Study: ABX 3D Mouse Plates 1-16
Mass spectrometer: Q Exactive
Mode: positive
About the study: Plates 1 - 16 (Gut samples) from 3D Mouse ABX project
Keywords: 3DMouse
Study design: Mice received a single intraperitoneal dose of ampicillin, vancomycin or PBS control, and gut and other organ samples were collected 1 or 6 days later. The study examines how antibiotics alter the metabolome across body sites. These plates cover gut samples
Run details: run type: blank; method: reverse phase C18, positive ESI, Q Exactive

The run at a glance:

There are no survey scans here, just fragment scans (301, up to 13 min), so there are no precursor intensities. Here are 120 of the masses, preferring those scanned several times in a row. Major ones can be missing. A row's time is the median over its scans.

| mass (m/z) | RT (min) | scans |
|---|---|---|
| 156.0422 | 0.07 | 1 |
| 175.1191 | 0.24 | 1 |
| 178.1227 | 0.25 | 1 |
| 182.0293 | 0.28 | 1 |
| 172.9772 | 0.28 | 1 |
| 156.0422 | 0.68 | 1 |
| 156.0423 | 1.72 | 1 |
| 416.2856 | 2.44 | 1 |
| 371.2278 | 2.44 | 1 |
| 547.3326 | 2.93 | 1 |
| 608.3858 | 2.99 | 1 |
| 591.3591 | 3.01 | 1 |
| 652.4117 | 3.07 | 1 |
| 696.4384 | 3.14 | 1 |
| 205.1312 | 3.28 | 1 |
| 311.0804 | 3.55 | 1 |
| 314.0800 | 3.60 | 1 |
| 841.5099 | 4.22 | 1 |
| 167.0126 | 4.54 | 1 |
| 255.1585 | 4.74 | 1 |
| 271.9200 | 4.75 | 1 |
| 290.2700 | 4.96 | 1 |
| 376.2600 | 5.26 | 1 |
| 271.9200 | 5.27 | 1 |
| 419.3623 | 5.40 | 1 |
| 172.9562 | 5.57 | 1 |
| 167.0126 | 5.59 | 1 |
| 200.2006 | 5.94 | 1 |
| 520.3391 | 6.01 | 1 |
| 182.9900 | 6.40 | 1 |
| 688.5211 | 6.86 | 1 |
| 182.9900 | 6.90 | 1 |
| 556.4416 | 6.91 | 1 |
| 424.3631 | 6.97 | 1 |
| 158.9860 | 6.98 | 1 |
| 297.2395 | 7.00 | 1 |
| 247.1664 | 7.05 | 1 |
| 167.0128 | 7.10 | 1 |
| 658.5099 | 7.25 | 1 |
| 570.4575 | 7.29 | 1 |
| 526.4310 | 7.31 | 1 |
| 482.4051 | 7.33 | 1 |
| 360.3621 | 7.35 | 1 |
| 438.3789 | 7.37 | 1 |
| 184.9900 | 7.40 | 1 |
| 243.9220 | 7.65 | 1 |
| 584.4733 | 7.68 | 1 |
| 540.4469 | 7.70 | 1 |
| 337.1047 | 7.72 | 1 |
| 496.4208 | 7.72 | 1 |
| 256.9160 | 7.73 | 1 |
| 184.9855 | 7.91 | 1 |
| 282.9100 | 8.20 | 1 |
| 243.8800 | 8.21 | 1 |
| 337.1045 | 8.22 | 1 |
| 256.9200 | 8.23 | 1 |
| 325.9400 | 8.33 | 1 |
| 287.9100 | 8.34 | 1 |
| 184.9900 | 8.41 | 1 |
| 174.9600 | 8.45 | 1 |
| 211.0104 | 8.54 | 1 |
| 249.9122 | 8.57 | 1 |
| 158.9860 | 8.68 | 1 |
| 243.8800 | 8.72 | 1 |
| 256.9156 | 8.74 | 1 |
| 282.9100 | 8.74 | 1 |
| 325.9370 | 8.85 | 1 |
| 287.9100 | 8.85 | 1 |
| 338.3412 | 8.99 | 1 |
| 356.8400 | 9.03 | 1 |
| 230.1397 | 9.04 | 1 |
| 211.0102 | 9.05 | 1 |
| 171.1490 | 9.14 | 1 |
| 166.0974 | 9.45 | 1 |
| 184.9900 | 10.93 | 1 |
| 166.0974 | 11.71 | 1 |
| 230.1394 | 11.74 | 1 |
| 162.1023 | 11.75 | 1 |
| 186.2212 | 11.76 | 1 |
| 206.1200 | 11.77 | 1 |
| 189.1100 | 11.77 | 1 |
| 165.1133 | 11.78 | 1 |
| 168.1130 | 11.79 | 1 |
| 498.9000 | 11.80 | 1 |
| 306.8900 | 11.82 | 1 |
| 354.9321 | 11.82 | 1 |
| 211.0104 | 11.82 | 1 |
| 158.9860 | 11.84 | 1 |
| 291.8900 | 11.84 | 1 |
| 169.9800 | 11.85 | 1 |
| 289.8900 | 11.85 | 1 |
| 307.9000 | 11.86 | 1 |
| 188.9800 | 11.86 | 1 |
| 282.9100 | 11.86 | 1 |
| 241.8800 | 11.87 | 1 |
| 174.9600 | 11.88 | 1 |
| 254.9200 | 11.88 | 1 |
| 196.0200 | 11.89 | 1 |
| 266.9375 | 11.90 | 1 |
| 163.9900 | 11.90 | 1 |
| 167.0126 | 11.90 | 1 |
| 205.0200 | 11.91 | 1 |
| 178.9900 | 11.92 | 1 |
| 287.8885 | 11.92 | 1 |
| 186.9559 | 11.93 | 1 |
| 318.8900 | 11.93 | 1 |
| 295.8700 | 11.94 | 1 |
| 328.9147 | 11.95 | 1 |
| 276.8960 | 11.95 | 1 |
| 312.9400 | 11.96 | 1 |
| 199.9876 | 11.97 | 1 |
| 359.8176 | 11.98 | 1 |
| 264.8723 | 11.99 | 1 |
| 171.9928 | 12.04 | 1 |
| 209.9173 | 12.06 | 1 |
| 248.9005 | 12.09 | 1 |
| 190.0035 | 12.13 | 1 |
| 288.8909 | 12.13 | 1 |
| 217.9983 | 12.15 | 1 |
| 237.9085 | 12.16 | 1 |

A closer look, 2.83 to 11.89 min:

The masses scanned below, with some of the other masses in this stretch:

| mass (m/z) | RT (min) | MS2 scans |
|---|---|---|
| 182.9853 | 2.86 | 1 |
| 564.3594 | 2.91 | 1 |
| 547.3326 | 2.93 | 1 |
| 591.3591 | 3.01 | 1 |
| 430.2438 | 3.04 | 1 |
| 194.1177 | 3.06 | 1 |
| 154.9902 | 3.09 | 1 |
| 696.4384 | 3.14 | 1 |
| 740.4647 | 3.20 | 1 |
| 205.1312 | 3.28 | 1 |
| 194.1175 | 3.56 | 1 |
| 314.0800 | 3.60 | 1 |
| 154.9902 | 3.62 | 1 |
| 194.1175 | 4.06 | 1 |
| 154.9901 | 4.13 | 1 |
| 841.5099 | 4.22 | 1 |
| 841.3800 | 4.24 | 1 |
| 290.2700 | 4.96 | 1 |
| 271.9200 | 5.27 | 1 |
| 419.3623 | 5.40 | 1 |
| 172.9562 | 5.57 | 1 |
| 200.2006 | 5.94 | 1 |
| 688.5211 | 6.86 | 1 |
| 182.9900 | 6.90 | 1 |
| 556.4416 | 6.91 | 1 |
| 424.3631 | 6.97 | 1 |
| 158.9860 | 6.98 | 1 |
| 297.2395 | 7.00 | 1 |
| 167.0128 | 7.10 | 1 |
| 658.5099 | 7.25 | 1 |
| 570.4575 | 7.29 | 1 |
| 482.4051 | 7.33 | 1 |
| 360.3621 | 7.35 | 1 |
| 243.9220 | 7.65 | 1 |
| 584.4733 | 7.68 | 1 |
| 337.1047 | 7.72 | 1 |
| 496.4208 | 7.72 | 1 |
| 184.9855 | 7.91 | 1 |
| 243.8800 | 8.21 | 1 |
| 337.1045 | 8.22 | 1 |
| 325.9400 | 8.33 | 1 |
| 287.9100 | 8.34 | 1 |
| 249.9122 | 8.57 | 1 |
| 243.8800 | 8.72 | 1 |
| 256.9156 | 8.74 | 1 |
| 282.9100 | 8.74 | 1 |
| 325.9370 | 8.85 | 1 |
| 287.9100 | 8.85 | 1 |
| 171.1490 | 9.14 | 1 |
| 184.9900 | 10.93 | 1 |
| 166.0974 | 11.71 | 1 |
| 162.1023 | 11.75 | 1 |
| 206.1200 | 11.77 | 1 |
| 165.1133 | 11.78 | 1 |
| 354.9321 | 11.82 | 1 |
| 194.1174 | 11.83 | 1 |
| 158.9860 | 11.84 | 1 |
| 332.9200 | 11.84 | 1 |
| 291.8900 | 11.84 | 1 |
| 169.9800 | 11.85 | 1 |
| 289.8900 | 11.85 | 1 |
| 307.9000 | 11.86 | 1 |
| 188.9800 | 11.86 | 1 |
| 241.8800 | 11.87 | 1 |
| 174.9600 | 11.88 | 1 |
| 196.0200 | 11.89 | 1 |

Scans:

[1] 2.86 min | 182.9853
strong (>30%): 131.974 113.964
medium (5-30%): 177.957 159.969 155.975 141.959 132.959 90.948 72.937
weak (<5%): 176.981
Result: Likely inorganic or metal-containing ion.

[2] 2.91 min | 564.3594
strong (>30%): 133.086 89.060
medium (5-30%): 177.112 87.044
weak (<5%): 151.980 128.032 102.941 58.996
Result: dodecaethylene glycol, OCCOCCOCCOCCOCCOCCOCCOCCOCCOCCOCCOCCO; C24H50O13, [M+NH4]+. No standard was run. Class: Organooxygen compounds.
Structure candidates for C24H50O13 [M+NH4]+, most likely first:
- 97% dodecaethylene glycol, OCCOCCOCCOCCOCCOCCOCCOCCOCCOCCOCCOCCO
- 3% not listed
Assigned peaks:
- 177.112 C8H17O4+
- 133.086 C6H13O3+
- 89.060 C4H9O2+
- 87.044 C4H7O2+

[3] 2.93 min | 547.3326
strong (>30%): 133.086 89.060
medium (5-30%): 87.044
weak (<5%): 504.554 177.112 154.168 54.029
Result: Elutes with scan 2, and the two masses fit one molecule, C24H50O13, as [M+NH4]+ there and [M+H]+ here. [M+H]+ of C24H50O13; best candidate, uncertain: dodecaethylene glycol, OCCOCCOCCOCCOCCOCCOCCOCCOCCOCCOCCOCCO. Class: Organooxygen compounds.
Structure candidates for C24H50O13 [M+H]+, most likely first:
- 62% dodecaethylene glycol, OCCOCCOCCOCCOCCOCCOCCOCCOCCOCCOCCOCCO
- 38% not listed
Assigned peaks:
- 177.112 C8H17O4+
- 133.086 C6H13O3+
- 89.060 C4H9O2+
- 87.044 C4H7O2+

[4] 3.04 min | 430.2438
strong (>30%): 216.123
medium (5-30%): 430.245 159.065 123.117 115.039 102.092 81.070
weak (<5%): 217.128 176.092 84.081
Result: [M+H]+ of C21H35NO8, probably COC(=O)CCC(=O)OCCN1C(C)(C)CC(OC(=O)CCC(=O)OC)CC1(C)C. Class: Carboxylic acids and derivatives.
Structure candidates for C21H35NO8 [M+H]+, most likely first:
- 78% COC(=O)CCC(=O)OCCN1C(C)(C)CC(OC(=O)CCC(=O)OC)CC1(C)C
- 22% not listed
Assigned peaks:
- 430.245 C21H36NO8+ precursor
- 216.123 C10H18NO4+
- 159.065 C7H11O4+
- 123.117 C9H15+
- 115.039 C5H7O3+
- 102.092 C5H12NO+
- 84.081 C5H10N+ tetrahydropyridinium (piperidine type)
- 81.070 C6H9+

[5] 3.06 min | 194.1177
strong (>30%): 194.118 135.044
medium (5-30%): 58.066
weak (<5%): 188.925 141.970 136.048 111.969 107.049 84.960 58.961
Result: [M]+ of C11H16NO2; best candidate, uncertain: (4-carboxyphenyl)methyl-trimethylazanium, C[N+](C)(C)Cc1ccc(C(=O)O)cc1.
Structure candidates for C11H16NO2 [M]+, most likely first:
- 58% (4-carboxyphenyl)methyl-trimethylazanium, C[N+](C)(C)Cc1ccc(C(=O)O)cc1
- 6% (3-carboxyphenyl)methyl-trimethylazanium, C[N+](C)(C)Cc1cccc(C(=O)O)c1
- 36% not listed
Assigned peaks:
- 194.118 C11H16NO2+ precursor
- 135.044 C8H7O2+ loss of C3H9N
- 107.049 C7H7O+ loss of C4H9NO
- 58.066 C3H8N+ loss of C8H8O2

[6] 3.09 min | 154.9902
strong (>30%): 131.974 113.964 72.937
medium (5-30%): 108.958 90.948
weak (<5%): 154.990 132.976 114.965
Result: Likely inorganic or metal-containing ion.

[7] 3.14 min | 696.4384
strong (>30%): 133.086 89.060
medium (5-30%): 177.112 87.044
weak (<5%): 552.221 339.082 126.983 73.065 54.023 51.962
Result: [M+NH4]+ of C30H62O16, probably HO-PEG15-OH, OCCOCCOCCOCCOCCOCCOCCOCCOCCOCCOCCOCCOCCOCCOCCO. Class: Organooxygen compounds.
Structure candidates for C30H62O16 [M+NH4]+, most likely first:
- 88% HO-PEG15-OH, OCCOCCOCCOCCOCCOCCOCCOCCOCCOCCOCCOCCOCCOCCOCCO
- 12% not listed
Assigned peaks:
- 177.112 C8H17O4+
- 133.086 C6H13O3+
- 89.060 C4H9O2+
- 87.044 C4H7O2+

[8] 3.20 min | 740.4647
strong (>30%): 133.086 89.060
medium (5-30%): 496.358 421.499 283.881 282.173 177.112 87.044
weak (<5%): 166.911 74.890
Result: [M+NH4]+ of C32H66O17, probably HO-PEG16-OH, OCCOCCOCCOCCOCCOCCOCCOCCOCCOCCOCCOCCOCCOCCOCCOCCO. Class: Organooxygen compounds.
Structure candidates for C32H66O17 [M+NH4]+, most likely first:
- 82% HO-PEG16-OH, OCCOCCOCCOCCOCCOCCOCCOCCOCCOCCOCCOCCOCCOCCOCCOCCO
- 18% not listed
Assigned peaks:
- 177.112 C8H17O4+
- 133.086 C6H13O3+
- 89.060 C4H9O2+
- 87.044 C4H7O2+

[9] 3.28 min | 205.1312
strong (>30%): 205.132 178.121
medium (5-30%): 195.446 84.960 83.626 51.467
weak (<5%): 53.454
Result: Composition C10H18N2NaO+; not identified further. This scan alone may not settle the call.
Assigned peaks:
- 205.132 C10H18N2NaO+ precursor
- 178.121 C9H17NNaO+ loss of HCN

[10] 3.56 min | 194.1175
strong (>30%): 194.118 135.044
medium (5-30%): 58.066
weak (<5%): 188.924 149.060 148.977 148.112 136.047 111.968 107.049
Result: [M]+ of C11H16NO2; best candidate, uncertain: (4-carboxyphenyl)methyl-trimethylazanium, C[N+](C)(C)Cc1ccc(C(=O)O)cc1.
Structure candidates for C11H16NO2 [M]+, most likely first:
- 58% (4-carboxyphenyl)methyl-trimethylazanium, C[N+](C)(C)Cc1ccc(C(=O)O)cc1
- 6% (3-carboxyphenyl)methyl-trimethylazanium, C[N+](C)(C)Cc1cccc(C(=O)O)c1
- 36% not listed
Assigned peaks:
- 194.118 C11H16NO2+ precursor
- 135.044 C8H7O2+ loss of C3H9N
- 58.066 C3H8N+ loss of C8H8O2

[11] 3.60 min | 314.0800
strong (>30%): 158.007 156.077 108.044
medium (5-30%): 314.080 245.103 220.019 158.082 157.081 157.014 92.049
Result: No confident formula. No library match.

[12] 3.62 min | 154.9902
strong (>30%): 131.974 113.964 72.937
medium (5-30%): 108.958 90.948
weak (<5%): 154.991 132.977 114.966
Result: Likely inorganic or metal-containing ion.

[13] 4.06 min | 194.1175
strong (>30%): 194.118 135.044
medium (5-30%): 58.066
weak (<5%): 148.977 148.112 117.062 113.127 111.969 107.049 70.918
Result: [M]+ of C11H16NO2; best candidate, uncertain: (4-carboxyphenyl)methyl-trimethylazanium, C[N+](C)(C)Cc1ccc(C(=O)O)cc1.
Structure candidates for C11H16NO2 [M]+, most likely first:
- 58% (4-carboxyphenyl)methyl-trimethylazanium, C[N+](C)(C)Cc1ccc(C(=O)O)cc1
- 6% (3-carboxyphenyl)methyl-trimethylazanium, C[N+](C)(C)Cc1cccc(C(=O)O)c1
- 36% not listed
Assigned peaks:
- 194.118 C11H16NO2+ precursor
- 135.044 C8H7O2+ loss of C3H9N
- 107.049 C7H7O+ loss of C4H9NO
- 58.066 C3H8N+ loss of C8H8O2

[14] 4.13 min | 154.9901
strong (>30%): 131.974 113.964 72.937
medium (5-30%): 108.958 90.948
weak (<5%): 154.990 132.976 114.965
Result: Likely inorganic or metal-containing ion.

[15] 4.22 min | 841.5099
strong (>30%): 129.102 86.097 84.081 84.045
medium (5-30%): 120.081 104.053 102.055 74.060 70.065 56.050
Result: No confident formula. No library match.

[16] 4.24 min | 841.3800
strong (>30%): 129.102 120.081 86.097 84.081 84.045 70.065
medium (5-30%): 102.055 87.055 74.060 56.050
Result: No confident formula. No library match.

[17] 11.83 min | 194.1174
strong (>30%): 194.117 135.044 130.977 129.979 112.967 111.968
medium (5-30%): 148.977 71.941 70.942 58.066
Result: Tentative composition C11H16NO2+. Much of the strong signal is not assigned to this ion.

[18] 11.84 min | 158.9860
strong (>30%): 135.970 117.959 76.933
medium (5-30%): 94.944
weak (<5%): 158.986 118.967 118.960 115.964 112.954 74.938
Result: Likely inorganic or metal-containing ion.

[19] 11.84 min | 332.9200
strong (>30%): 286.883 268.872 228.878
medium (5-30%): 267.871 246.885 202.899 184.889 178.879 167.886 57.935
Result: Likely inorganic or metal-containing ion.

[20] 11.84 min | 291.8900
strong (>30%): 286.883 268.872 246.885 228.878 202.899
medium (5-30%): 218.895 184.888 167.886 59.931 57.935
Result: Likely inorganic or metal-containing ion.

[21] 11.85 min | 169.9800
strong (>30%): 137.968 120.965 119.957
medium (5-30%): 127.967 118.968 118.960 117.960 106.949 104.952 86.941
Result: Likely inorganic or metal-containing ion.

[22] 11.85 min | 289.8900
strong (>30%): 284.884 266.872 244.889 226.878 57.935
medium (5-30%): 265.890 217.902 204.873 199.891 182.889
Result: Likely inorganic or metal-containing ion.

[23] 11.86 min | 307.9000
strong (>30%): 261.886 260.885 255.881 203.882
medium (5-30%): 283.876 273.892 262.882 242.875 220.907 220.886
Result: Likely inorganic or metal-containing ion.

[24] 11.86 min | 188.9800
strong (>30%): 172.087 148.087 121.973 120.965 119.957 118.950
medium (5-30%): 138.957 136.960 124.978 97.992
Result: Likely inorganic or metal-containing ion.

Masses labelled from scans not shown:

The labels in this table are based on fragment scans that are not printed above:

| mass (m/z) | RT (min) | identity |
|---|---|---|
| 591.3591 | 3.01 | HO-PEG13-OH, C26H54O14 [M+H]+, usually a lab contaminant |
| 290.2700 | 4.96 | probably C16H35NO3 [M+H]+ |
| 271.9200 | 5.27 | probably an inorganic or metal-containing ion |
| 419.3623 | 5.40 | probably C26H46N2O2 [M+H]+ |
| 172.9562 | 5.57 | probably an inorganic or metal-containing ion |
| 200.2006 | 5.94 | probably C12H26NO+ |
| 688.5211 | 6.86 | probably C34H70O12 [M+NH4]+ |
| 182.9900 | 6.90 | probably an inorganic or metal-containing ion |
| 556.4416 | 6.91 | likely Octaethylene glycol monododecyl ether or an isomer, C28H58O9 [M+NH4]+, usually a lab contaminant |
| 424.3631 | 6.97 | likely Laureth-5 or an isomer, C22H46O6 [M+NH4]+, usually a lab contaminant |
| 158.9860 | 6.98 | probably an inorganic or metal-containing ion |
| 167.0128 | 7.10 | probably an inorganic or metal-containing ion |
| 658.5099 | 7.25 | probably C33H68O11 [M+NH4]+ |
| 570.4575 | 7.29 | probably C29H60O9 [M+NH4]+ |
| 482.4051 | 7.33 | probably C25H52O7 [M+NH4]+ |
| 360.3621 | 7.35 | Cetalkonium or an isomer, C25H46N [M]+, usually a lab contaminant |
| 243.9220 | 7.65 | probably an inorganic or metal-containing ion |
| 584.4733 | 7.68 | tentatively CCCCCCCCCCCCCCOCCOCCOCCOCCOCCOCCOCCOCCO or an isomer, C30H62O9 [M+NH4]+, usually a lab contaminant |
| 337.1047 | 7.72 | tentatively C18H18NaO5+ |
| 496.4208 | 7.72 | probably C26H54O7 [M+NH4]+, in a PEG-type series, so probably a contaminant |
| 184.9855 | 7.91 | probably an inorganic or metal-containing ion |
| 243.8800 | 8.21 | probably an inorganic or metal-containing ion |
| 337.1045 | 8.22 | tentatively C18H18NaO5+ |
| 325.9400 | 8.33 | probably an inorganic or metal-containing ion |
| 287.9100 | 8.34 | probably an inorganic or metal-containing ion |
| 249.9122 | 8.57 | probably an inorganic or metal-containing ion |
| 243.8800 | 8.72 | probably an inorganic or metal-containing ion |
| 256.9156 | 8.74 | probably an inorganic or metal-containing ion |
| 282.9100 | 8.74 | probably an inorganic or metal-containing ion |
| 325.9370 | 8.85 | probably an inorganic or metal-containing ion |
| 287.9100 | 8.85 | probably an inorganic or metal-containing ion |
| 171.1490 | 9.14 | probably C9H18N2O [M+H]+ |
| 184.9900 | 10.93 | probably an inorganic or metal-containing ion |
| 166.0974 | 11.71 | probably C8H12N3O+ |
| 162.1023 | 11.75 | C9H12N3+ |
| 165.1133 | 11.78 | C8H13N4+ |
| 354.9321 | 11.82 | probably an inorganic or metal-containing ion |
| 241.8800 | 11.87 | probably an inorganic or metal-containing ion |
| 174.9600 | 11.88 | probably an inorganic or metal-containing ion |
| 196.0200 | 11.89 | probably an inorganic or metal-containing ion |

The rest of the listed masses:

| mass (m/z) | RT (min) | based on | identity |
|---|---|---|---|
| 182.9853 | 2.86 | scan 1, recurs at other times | probably an inorganic or metal-containing ion (perhaps background, or a peak's tail) |
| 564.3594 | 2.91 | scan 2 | dodecaethylene glycol, C24H50O13 [M+NH4]+, usually a lab contaminant |
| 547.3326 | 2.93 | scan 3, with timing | probably [M+H]+ of the molecule that gives 564.3594 (dodecaethylene glycol), usually a lab contaminant |
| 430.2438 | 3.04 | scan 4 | likely COC(=O)CCC(=O)OCCN1C(C)(C)CC(OC(=O)CCC(=O)OC)CC1(C)C, C21H35NO8 [M+H]+, usually a lab contaminant |
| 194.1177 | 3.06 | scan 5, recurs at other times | tentatively (4-carboxyphenyl)methyl-trimethylazanium, C11H16NO2 [M]+, usually a lab contaminant (perhaps background, or a peak's tail) |
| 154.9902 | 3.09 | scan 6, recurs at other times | probably an inorganic or metal-containing ion (perhaps background, or a peak's tail) |
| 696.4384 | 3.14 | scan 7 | likely HO-PEG15-OH, C30H62O16 [M+NH4]+, usually a lab contaminant |
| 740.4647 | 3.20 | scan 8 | likely HO-PEG16-OH, C32H66O17 [M+NH4]+, usually a lab contaminant |
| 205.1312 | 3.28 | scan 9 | probably C10H18N2NaO+ |
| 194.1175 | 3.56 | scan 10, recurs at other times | tentatively (4-carboxyphenyl)methyl-trimethylazanium, C11H16NO2 [M]+, usually a lab contaminant (perhaps background, or a peak's tail) |
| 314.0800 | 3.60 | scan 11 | unknown |
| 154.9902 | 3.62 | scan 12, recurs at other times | probably an inorganic or metal-containing ion (perhaps background, or a peak's tail) |
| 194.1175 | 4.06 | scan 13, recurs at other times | tentatively (4-carboxyphenyl)methyl-trimethylazanium, C11H16NO2 [M]+, usually a lab contaminant (perhaps background, or a peak's tail) |
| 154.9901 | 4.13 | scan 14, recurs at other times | probably an inorganic or metal-containing ion (perhaps background, or a peak's tail) |
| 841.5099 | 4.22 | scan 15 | unknown |
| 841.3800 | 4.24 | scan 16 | unknown |
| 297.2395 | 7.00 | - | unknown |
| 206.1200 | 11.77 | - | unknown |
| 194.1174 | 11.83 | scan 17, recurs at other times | tentatively C11H16NO2+ (the spectrum may be mixed) (perhaps background, or a peak's tail) |
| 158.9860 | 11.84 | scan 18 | probably an inorganic or metal-containing ion |
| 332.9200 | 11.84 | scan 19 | probably an inorganic or metal-containing ion |
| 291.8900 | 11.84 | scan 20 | probably an inorganic or metal-containing ion |
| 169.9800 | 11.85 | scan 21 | probably an inorganic or metal-containing ion |
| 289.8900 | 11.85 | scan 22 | probably an inorganic or metal-containing ion |
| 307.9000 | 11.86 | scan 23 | probably an inorganic or metal-containing ion |
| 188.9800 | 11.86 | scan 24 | probably an inorganic or metal-containing ion |

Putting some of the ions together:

- At 2.91 min, 2 masses probably come from one molecule, dodecaethylene glycol (C24H50O13), usually a lab contaminant: 564.3594 [M+NH4]+ and 547.3326 [M+H]+.